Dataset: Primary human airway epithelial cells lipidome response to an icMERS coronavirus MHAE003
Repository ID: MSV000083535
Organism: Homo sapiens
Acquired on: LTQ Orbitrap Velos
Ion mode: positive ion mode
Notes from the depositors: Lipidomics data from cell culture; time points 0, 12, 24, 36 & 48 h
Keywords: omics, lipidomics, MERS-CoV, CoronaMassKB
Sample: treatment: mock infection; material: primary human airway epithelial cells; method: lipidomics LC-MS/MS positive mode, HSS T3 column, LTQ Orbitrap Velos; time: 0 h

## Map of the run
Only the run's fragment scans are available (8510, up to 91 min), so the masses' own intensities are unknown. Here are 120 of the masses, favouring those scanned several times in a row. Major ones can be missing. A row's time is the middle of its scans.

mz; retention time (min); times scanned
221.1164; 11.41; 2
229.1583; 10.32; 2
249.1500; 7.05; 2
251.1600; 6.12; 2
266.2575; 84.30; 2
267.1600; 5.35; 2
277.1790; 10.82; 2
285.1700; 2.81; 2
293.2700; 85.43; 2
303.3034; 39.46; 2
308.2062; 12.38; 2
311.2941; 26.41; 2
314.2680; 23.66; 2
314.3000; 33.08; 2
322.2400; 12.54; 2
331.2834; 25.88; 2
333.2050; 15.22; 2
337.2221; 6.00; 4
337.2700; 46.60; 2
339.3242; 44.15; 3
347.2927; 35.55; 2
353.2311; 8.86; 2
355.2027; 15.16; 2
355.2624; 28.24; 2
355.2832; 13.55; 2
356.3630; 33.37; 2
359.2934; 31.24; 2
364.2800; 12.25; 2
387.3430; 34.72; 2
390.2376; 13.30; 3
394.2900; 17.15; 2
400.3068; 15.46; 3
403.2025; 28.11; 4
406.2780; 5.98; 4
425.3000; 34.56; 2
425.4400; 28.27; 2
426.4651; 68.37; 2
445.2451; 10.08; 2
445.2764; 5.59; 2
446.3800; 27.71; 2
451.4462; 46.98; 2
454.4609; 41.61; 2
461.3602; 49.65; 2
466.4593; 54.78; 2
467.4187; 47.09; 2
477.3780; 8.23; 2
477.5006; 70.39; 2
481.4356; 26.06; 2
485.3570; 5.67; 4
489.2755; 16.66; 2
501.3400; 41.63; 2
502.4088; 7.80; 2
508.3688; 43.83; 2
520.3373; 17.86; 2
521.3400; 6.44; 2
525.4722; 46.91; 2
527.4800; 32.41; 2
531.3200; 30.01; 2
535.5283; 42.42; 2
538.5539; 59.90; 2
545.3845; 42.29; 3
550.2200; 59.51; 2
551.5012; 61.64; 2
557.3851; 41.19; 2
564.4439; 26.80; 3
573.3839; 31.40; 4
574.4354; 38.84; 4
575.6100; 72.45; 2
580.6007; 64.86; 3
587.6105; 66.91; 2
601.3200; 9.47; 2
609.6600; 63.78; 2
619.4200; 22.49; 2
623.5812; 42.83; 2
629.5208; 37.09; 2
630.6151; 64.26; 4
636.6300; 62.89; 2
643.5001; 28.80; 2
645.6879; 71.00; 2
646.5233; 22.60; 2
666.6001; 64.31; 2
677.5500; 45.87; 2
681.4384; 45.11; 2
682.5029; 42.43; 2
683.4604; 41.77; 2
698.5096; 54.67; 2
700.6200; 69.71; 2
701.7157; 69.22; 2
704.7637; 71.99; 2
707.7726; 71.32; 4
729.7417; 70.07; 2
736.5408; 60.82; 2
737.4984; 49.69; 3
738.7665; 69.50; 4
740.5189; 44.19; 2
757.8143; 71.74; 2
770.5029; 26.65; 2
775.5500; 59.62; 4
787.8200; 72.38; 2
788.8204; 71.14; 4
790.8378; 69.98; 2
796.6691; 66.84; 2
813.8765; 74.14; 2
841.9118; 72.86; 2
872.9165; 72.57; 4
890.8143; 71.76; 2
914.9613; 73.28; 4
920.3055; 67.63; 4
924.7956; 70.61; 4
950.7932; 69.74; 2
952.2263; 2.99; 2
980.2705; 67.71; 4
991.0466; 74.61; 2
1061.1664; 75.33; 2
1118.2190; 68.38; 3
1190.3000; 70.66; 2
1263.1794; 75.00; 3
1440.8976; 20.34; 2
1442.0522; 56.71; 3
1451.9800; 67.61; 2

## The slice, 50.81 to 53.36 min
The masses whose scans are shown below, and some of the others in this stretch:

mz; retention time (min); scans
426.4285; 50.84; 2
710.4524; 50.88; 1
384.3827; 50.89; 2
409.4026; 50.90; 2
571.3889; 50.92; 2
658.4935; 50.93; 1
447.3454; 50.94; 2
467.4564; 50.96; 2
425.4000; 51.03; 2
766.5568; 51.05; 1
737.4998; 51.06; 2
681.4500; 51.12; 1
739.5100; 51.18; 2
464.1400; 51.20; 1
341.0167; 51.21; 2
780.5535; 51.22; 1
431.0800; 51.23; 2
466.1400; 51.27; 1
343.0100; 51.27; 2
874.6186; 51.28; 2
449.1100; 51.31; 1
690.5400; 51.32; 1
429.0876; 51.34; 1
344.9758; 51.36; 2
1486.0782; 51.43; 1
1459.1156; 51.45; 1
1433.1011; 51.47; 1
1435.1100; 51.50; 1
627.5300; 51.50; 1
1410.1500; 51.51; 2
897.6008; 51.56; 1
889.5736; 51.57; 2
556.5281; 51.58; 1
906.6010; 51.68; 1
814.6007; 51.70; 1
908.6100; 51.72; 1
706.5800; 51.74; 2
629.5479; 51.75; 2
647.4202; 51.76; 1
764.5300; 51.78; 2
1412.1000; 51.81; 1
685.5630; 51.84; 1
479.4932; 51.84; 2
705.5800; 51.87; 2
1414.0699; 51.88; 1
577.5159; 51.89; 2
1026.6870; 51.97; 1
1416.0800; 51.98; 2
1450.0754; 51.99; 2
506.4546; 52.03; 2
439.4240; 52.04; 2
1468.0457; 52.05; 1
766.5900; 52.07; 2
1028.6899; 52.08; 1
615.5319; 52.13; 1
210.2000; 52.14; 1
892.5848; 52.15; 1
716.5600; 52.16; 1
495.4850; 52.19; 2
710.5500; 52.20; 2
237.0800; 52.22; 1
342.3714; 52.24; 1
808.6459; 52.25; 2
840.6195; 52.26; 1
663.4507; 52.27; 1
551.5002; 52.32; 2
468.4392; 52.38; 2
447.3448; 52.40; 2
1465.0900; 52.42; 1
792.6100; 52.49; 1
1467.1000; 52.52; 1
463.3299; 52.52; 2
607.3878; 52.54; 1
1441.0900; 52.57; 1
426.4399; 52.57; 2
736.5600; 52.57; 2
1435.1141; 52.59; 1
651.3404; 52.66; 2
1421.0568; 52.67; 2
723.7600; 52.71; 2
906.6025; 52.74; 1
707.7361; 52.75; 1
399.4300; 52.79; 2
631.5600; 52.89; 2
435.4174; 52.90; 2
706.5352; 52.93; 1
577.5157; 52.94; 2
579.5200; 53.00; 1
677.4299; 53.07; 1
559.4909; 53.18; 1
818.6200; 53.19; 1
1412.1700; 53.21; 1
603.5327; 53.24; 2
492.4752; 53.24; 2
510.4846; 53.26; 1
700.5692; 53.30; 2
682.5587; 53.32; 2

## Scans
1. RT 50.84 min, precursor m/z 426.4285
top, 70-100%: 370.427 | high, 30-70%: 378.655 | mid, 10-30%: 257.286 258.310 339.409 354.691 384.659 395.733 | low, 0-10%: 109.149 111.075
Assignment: The ion is C27H56NO2+. This scan alone may not settle the call. Some main peaks are unassigned, so the spectrum may be mixed.

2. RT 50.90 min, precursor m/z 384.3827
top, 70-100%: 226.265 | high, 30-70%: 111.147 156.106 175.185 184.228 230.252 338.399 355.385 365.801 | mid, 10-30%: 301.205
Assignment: A weak lead: FA 24:1, C24H46O2, [M+NH4]+. Some main peaks are unassigned, so the spectrum may be mixed.

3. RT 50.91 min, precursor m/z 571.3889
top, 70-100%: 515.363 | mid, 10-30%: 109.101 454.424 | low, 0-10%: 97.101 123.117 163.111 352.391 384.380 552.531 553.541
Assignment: Small ions: 123.117 C9H15+, 109.101 C8H13+, 97.101 C7H13+.

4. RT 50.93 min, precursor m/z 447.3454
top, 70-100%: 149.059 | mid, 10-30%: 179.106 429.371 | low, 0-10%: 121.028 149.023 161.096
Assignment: Tentative composition C28H47O4+. Estimated probability 0.84.
Peaks:
- 179.106 = C11H15O2+
- 161.096 = C11H13O+
- 149.059 = C9H9O2+
- 149.023 = C8H5O3+
- 121.028 = C7H5O2+

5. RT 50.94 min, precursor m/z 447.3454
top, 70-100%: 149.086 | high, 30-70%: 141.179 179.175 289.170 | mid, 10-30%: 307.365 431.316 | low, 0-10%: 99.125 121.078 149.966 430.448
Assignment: Tentative composition C28H47O4+. Some main peaks are unassigned, so the spectrum may be mixed.

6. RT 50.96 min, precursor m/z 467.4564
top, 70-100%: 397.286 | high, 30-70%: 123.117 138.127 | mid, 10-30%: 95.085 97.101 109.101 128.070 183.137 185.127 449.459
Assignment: Small ions: 138.127 C9H16N+, 123.117 C9H15+, 109.101 C8H13+, 97.101 C7H13+, 95.085 C7H11+.

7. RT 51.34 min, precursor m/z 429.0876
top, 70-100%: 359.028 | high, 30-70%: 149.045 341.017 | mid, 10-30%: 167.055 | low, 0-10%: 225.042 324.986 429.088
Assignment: Reads as siloxane background ion. Estimated probability 0.95.

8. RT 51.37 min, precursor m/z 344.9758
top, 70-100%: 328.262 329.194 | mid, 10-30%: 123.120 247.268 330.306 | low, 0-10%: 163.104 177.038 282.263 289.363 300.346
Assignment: Reads as inorganic or metal-containing ion. This scan alone may not settle the call. Estimated probability 0.76.

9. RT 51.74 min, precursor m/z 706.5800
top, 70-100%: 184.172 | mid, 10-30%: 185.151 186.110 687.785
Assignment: Tentative composition C39H80NO9+. Some main peaks are unassigned, so the spectrum may be mixed.

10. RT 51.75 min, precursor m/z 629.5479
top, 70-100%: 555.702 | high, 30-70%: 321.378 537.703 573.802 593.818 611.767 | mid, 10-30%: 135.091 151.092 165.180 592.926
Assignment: The ion is C41H73O4+. This scan alone may not settle the call.

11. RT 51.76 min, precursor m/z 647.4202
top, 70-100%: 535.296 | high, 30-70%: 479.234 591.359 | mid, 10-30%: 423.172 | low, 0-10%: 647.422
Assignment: Formula candidates: C30H63O14+, score 0.35. Precursor loses C4H8 to 591.359.

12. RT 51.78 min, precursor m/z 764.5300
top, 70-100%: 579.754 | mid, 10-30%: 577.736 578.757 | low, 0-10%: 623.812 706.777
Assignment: Tentative composition C40H77NO10P+. What was isolated is the M+2 isotope of that ion.

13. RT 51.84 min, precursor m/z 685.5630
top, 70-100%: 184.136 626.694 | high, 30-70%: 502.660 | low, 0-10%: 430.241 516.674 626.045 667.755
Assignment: Reads as inorganic or metal-containing ion. This scan alone may not settle the call. Estimated probability 0.78.

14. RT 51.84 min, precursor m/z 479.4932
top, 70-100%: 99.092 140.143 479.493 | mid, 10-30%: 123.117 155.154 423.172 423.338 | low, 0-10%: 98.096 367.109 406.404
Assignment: Likely formula C31H62N2O ([M+H]+, ion C31H63N2O+). Estimated probability 0.90.
Structure candidates for C31H62N2O [M+H]+, most likely first:
- CCCCCCCCCCCCCCCCCCCCCC(=O)NC1CC(C)(C)NC(C)(C)C1 (in silico), p=0.18
- other, p=0.82
Peaks:
- 479.493 = C31H63N2O+ precursor
- 406.404 = C27H52NO+ loss of C4H11N
- 155.154 = C9H19N2+
- 140.143 = C9H18N+
- 123.117 = C9H15+
- 99.092 = C5H11N2+
- 98.096 = C6H12N+

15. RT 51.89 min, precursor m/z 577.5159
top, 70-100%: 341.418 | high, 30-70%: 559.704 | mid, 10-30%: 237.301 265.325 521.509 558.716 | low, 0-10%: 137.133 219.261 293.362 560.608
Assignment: The ion is C37H69O4+. This scan alone may not settle the call.

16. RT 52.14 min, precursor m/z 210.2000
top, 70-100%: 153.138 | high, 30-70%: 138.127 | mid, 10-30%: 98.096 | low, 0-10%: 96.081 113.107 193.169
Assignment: Unassigned.

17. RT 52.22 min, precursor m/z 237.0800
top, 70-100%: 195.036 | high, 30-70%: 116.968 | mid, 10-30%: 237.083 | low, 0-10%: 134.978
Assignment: Reads as inorganic or metal-containing ion. Estimated probability 0.93.

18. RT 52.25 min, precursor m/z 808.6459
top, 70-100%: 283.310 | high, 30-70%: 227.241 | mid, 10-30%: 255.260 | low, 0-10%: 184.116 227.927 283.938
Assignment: The ion is C44H90NO11+. This scan alone may not settle the call. Some main peaks are unassigned, so the spectrum may be mixed.

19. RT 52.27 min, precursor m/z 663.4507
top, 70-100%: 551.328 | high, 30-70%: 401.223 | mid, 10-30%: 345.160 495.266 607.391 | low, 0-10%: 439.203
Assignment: [M+H]+ of C42H63O4P, probably Tris(2,4-di-tert-butylphenyl)phosphate, CC(C)(C)c1ccc(OP(=O)(Oc2ccc(C(C)(C)C)cc2C(C)(C)C)Oc2ccc(C(C)(C)C)cc2C(C)(C)C)c(C(C)(C)C)c1. Estimated probability 0.75.
Structure candidates for C42H63O4P [M+H]+, most likely first:
- Tris(2,4-di-tert-butylphenyl)phosphate, CC(C)(C)c1ccc(OP(=O)(Oc2ccc(C(C)(C)C)cc2C(C)(C)C)Oc2ccc(C(C)(C)C)cc2C(C)(C)C)c(C(C)(C)C)c1, p=0.75
- tris(3,5-ditert-butylphenyl) phosphate, CC(C)(C)c1cc(OP(=O)(Oc2cc(C(C)(C)C)cc(C(C)(C)C)c2)Oc2cc(C(C)(C)C)cc(C(C)(C)C)c2)cc(C(C)(C)C)c1, p=0.04
- other, p=0.21
Peaks:
- 607.391 = C38H56O4P+ loss of C4H8
- 551.328 = C34H48O4P+
- 495.266 = C30H40O4P+
- 439.203 = C26H32O4P+
- 401.223 = C24H34O3P+
- 345.160 = C20H26O3P+

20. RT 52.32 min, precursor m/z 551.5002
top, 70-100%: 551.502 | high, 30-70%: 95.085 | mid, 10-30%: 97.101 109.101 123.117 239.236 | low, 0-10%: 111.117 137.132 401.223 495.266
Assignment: The ion is C35H67O4+. Estimated probability 1.00. Class: Glycerolipids.
Peaks:
- 551.502 = C35H67O4+ precursor
- 239.236 = C16H31O+
- 137.132 = C10H17+
- 123.117 = C9H15+
- 111.117 = C8H15+
- 109.101 = C8H13+
- 97.101 = C7H13+
- 95.085 = C7H11+

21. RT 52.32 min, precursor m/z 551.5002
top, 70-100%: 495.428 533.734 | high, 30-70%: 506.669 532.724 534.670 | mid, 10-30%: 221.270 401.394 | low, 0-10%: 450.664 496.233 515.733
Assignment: The ion is C35H67O4+. This scan alone may not settle the call.

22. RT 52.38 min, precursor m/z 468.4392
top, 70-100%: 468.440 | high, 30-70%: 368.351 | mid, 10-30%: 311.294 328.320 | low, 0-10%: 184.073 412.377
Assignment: Likely CCCCCCCCCCCCCCCCCC(=O)OCCN1C(C)(C)CC(O)CC1(C)C or a close isomer (C29H57NO3, [M+H]+). Estimated probability 0.74. Class: Fatty Acyls.
Peaks:
- 468.440 = C29H58NO3+ precursor
- 412.377 = C25H50NO3+ loss of C4H8
- 368.351 = C23H46NO2+
- 328.320 = C20H42NO2+
- 311.294 = C20H39O2+

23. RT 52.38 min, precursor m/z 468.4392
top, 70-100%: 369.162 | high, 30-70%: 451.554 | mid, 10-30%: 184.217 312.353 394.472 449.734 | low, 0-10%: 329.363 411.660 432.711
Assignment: The ion is C29H58NO3+. This scan alone may not settle the call. Some main peaks are unassigned, so the spectrum may be mixed.

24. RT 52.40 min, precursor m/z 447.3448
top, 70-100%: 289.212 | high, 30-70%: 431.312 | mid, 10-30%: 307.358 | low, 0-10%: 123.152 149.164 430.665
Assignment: Tentative composition C28H47O4+. Some main peaks are unassigned, so the spectrum may be mixed.

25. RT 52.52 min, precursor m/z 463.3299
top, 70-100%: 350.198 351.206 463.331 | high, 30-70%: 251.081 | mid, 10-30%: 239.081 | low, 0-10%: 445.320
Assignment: Tentatively 1,4-bis(octylamino)anthracene-9,10-dione, CCCCCCCCNc1ccc(NCCCCCCCC)c2c1C(=O)c1ccccc1C2=O or a related isomer (C30H42N2O2, [M+H]+). Estimated probability 0.52. Class: Anthracenes.
Structure candidates for C30H42N2O2 [M+H]+, most likely first:
- 1,4-bis(octylamino)anthracene-9,10-dione, CCCCCCCCNc1ccc(NCCCCCCCC)c2c1C(=O)c1ccccc1C2=O, p=0.26
- 1,4-bis(2-ethylhexylamino)anthracene-9,10-dione, CCCCC(CC)CNc1ccc(NCC(CC)CCCC)c2c1C(=O)c1ccccc1C2=O, p=0.26
- other, p=0.48
Peaks:
- 463.331 = C30H43N2O2+ precursor
- 445.320 = C30H41N2O+ loss of H2O
- 351.206 = C22H27N2O2+
- 350.198 = C22H26N2O2+•
- 251.081 = C15H11N2O2+
- 239.081 = C14H11N2O2+

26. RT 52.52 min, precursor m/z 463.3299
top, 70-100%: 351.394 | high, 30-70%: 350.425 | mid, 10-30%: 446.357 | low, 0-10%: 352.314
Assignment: The ion is C30H43N2O2+. This scan alone may not settle the call.

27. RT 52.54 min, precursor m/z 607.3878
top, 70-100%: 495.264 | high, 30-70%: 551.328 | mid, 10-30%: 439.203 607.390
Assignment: Likely formula C38H55O4P ([M+H]+, ion C38H56O4P+). Estimated probability 0.86.
Structure candidates for C38H55O4P [M+H]+, most likely first:
- CC(C)(C)c1ccc(OP(=O)(Oc2ccc(C(C)(C)C)cc2C(C)(C)C)Oc2ccc(C(C)(C)C)cc2C(C)(C)C)cc1 (in silico), p=0.16
- (2-tert-butylphenyl) bis(2,4-ditert-butylphenyl) phosphate, CC(C)(C)c1ccc(OP(=O)(Oc2ccccc2C(C)(C)C)Oc2ccc(C(C)(C)C)cc2C(C)(C)C)c(C(C)(C)C)c1, p=0.04
- other, p=0.80
Peaks:
- 607.390 = C38H56O4P+ precursor
- 551.328 = C34H48O4P+ loss of C4H8
- 495.264 = C30H40O4P+
- 439.203 = C26H32O4P+

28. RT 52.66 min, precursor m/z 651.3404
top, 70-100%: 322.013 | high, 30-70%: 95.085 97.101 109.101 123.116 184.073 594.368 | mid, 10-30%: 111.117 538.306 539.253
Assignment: Small ions: 123.116 C9H15+, 111.117 C8H15+, 109.101 C8H13+, 97.101 C7H13+, 95.085 C7H11+.

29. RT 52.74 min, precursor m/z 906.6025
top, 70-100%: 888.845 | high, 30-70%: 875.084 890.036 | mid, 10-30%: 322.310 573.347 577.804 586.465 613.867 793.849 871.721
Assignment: Tentative composition C47H89NO13P+. Some main peaks are unassigned, so the spectrum may be mixed.

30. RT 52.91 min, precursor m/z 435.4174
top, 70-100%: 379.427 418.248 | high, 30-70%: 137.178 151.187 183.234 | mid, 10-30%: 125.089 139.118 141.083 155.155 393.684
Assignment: The ion is C29H55O2+. This scan alone may not settle the call. Some main peaks are unassigned, so the spectrum may be mixed.

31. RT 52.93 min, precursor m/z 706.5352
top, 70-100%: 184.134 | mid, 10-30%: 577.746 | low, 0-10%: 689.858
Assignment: Tentative composition C38H77NO8P+. Estimated probability 0.89.
Peaks:
- 184.134 = C10H18NO2+

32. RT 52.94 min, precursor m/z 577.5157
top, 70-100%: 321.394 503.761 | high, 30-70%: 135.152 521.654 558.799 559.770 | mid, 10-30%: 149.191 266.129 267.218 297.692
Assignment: The ion is C37H69O4+. This scan alone may not settle the call.

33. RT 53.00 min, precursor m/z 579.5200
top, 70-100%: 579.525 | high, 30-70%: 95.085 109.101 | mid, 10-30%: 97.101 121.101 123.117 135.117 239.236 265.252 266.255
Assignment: Small ions: 135.117 C10H15+, 123.117 C9H15+, 121.101 C9H13+, 109.101 C8H13+, 97.101 C7H13+, 95.085 C7H11+.

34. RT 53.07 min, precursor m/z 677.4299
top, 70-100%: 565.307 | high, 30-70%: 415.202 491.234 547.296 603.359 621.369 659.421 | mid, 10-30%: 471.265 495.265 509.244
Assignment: Tentative composition C42H62O5P+. Estimated probability 0.51.
Peaks:
- 659.421 = C42H60O4P+ loss of H2O
- 621.369 = C38H54O5P+ loss of C4H8
- 603.359 = C38H52O4P+ loss of C4H10O
- 565.307 = C34H46O5P+
- 547.296 = C34H44O4P+
- 509.244 = C30H38O5P+
- 495.265 = C30H40O4P+
- 491.234 = C30H36O4P+
- 471.265 = C28H40O4P+
- 415.202 = C24H32O4P+

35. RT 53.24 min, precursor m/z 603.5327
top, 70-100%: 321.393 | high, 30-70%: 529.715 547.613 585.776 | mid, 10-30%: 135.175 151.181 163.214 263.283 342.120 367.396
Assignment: Tentative composition C39H71O4+.

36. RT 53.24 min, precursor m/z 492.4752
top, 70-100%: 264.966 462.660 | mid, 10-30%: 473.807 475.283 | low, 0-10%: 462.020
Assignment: The ion is C32H62NO2+. This scan alone may not settle the call. Some main peaks are unassigned, so the spectrum may be mixed.

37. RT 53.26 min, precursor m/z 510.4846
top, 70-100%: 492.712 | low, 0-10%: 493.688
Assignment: Tentative composition C32H64NO3+. This scan alone may not settle the call.

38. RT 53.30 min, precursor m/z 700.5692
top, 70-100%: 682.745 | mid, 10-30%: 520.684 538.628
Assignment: Tentative composition C40H78NO8+. Some main peaks are unassigned, so the spectrum may be mixed.

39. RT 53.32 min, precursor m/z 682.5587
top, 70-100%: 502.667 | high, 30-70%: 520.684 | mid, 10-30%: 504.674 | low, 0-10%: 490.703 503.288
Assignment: The ion is C40H76NO7+. This scan alone may not settle the call. Some main peaks are unassigned, so the spectrum may be mixed.

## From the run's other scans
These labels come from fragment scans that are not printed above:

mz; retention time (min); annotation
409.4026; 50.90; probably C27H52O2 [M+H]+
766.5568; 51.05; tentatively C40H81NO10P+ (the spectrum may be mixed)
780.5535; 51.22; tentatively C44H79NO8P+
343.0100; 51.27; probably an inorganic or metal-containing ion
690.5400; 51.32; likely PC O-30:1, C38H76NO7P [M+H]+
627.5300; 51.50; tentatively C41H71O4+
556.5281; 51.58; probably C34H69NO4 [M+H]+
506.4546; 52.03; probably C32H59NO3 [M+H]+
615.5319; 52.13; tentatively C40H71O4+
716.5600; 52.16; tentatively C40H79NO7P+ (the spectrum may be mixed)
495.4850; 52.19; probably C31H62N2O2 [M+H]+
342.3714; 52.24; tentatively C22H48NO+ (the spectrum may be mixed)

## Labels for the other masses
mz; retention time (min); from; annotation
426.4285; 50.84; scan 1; probably C27H56NO2+ (the spectrum may be mixed)
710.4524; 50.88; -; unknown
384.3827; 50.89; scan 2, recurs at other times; tentatively FA 24:1, C24H46O2 [M+NH4]+ (the spectrum may be mixed) (perhaps background, or a peak's tail)
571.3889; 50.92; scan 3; unknown
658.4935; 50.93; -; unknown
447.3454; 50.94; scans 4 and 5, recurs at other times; tentatively C28H47O4+ (perhaps background, or a peak's tail)
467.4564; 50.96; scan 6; unknown
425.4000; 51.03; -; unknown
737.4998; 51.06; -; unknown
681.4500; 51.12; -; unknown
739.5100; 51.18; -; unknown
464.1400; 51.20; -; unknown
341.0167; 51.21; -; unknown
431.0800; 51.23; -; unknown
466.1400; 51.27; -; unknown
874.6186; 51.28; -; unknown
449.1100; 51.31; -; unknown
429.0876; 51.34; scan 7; probably a siloxane background ion
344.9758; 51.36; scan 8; probably an inorganic or metal-containing ion
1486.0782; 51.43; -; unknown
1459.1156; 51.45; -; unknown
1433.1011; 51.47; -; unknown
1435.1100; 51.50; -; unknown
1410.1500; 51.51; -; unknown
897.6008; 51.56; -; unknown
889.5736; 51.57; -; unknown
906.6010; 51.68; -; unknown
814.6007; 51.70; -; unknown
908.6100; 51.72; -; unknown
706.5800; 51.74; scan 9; tentatively C39H80NO9+ (the spectrum may be mixed)
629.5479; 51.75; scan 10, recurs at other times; probably C41H73O4+ (perhaps background, or a peak's tail)
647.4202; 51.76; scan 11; unknown
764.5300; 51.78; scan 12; perhaps an isotope peak of C40H77NO10P+
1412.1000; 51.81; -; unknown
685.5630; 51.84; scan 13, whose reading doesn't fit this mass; unknown
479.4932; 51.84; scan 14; probably C31H62N2O [M+H]+
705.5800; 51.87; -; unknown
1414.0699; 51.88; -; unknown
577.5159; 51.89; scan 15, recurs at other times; probably C37H69O4+ (perhaps background, or a peak's tail)
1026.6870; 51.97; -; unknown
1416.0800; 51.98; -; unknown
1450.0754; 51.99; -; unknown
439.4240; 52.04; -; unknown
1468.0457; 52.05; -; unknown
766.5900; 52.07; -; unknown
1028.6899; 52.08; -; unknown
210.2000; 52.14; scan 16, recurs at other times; unknown (perhaps background, or a peak's tail)
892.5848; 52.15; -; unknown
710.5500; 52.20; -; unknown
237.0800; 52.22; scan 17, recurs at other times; probably an inorganic or metal-containing ion (perhaps background, or a peak's tail)
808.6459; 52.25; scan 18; probably C44H90NO11+ (the spectrum may be mixed)
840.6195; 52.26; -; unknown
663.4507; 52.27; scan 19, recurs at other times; likely Tris(2,4-di-tert-butylphenyl)phosphate, C42H63O4P [M+H]+, usually a lab contaminant (perhaps background, or a peak's tail)
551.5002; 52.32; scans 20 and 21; C35H67O4+
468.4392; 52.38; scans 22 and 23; likely CCCCCCCCCCCCCCCCCC(=O)OCCN1C(C)(C)CC(O)CC1(C)C or an isomer, C29H57NO3 [M+H]+, usually a lab contaminant
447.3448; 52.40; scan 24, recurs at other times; tentatively C28H47O4+ (the spectrum may be mixed) (perhaps background, or a peak's tail)
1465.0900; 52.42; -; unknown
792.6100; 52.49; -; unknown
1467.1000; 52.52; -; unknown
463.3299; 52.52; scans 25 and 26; tentatively 1,4-bis(octylamino)anthracene-9,10-dione or an isomer, C30H42N2O2 [M+H]+, usually a lab contaminant
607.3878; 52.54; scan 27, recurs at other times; probably C38H55O4P [M+H]+ (perhaps background, or a peak's tail)
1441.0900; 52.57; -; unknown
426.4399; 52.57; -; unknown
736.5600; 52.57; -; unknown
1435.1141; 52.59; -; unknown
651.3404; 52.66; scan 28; unknown
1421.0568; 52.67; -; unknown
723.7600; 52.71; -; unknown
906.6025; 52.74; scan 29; tentatively C47H89NO13P+ (the spectrum may be mixed)
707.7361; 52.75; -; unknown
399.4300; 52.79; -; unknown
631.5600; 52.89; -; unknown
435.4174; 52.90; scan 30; probably C29H55O2+ (the spectrum may be mixed)
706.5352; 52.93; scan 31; tentatively C38H77NO8P+
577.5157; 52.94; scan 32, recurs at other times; probably C37H69O4+ (perhaps background, or a peak's tail)
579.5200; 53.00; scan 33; unknown
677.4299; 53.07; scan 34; tentatively C42H62O5P+
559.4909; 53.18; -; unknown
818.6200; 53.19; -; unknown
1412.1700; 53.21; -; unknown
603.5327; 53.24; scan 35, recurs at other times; tentatively C39H71O4+ (perhaps background, or a peak's tail)
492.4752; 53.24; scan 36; probably C32H62NO2+ (the spectrum may be mixed)
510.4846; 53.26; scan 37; tentatively C32H64NO3+
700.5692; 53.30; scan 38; tentatively C40H78NO8+ (the spectrum may be mixed)
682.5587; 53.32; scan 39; probably C40H76NO7+ (the spectrum may be mixed)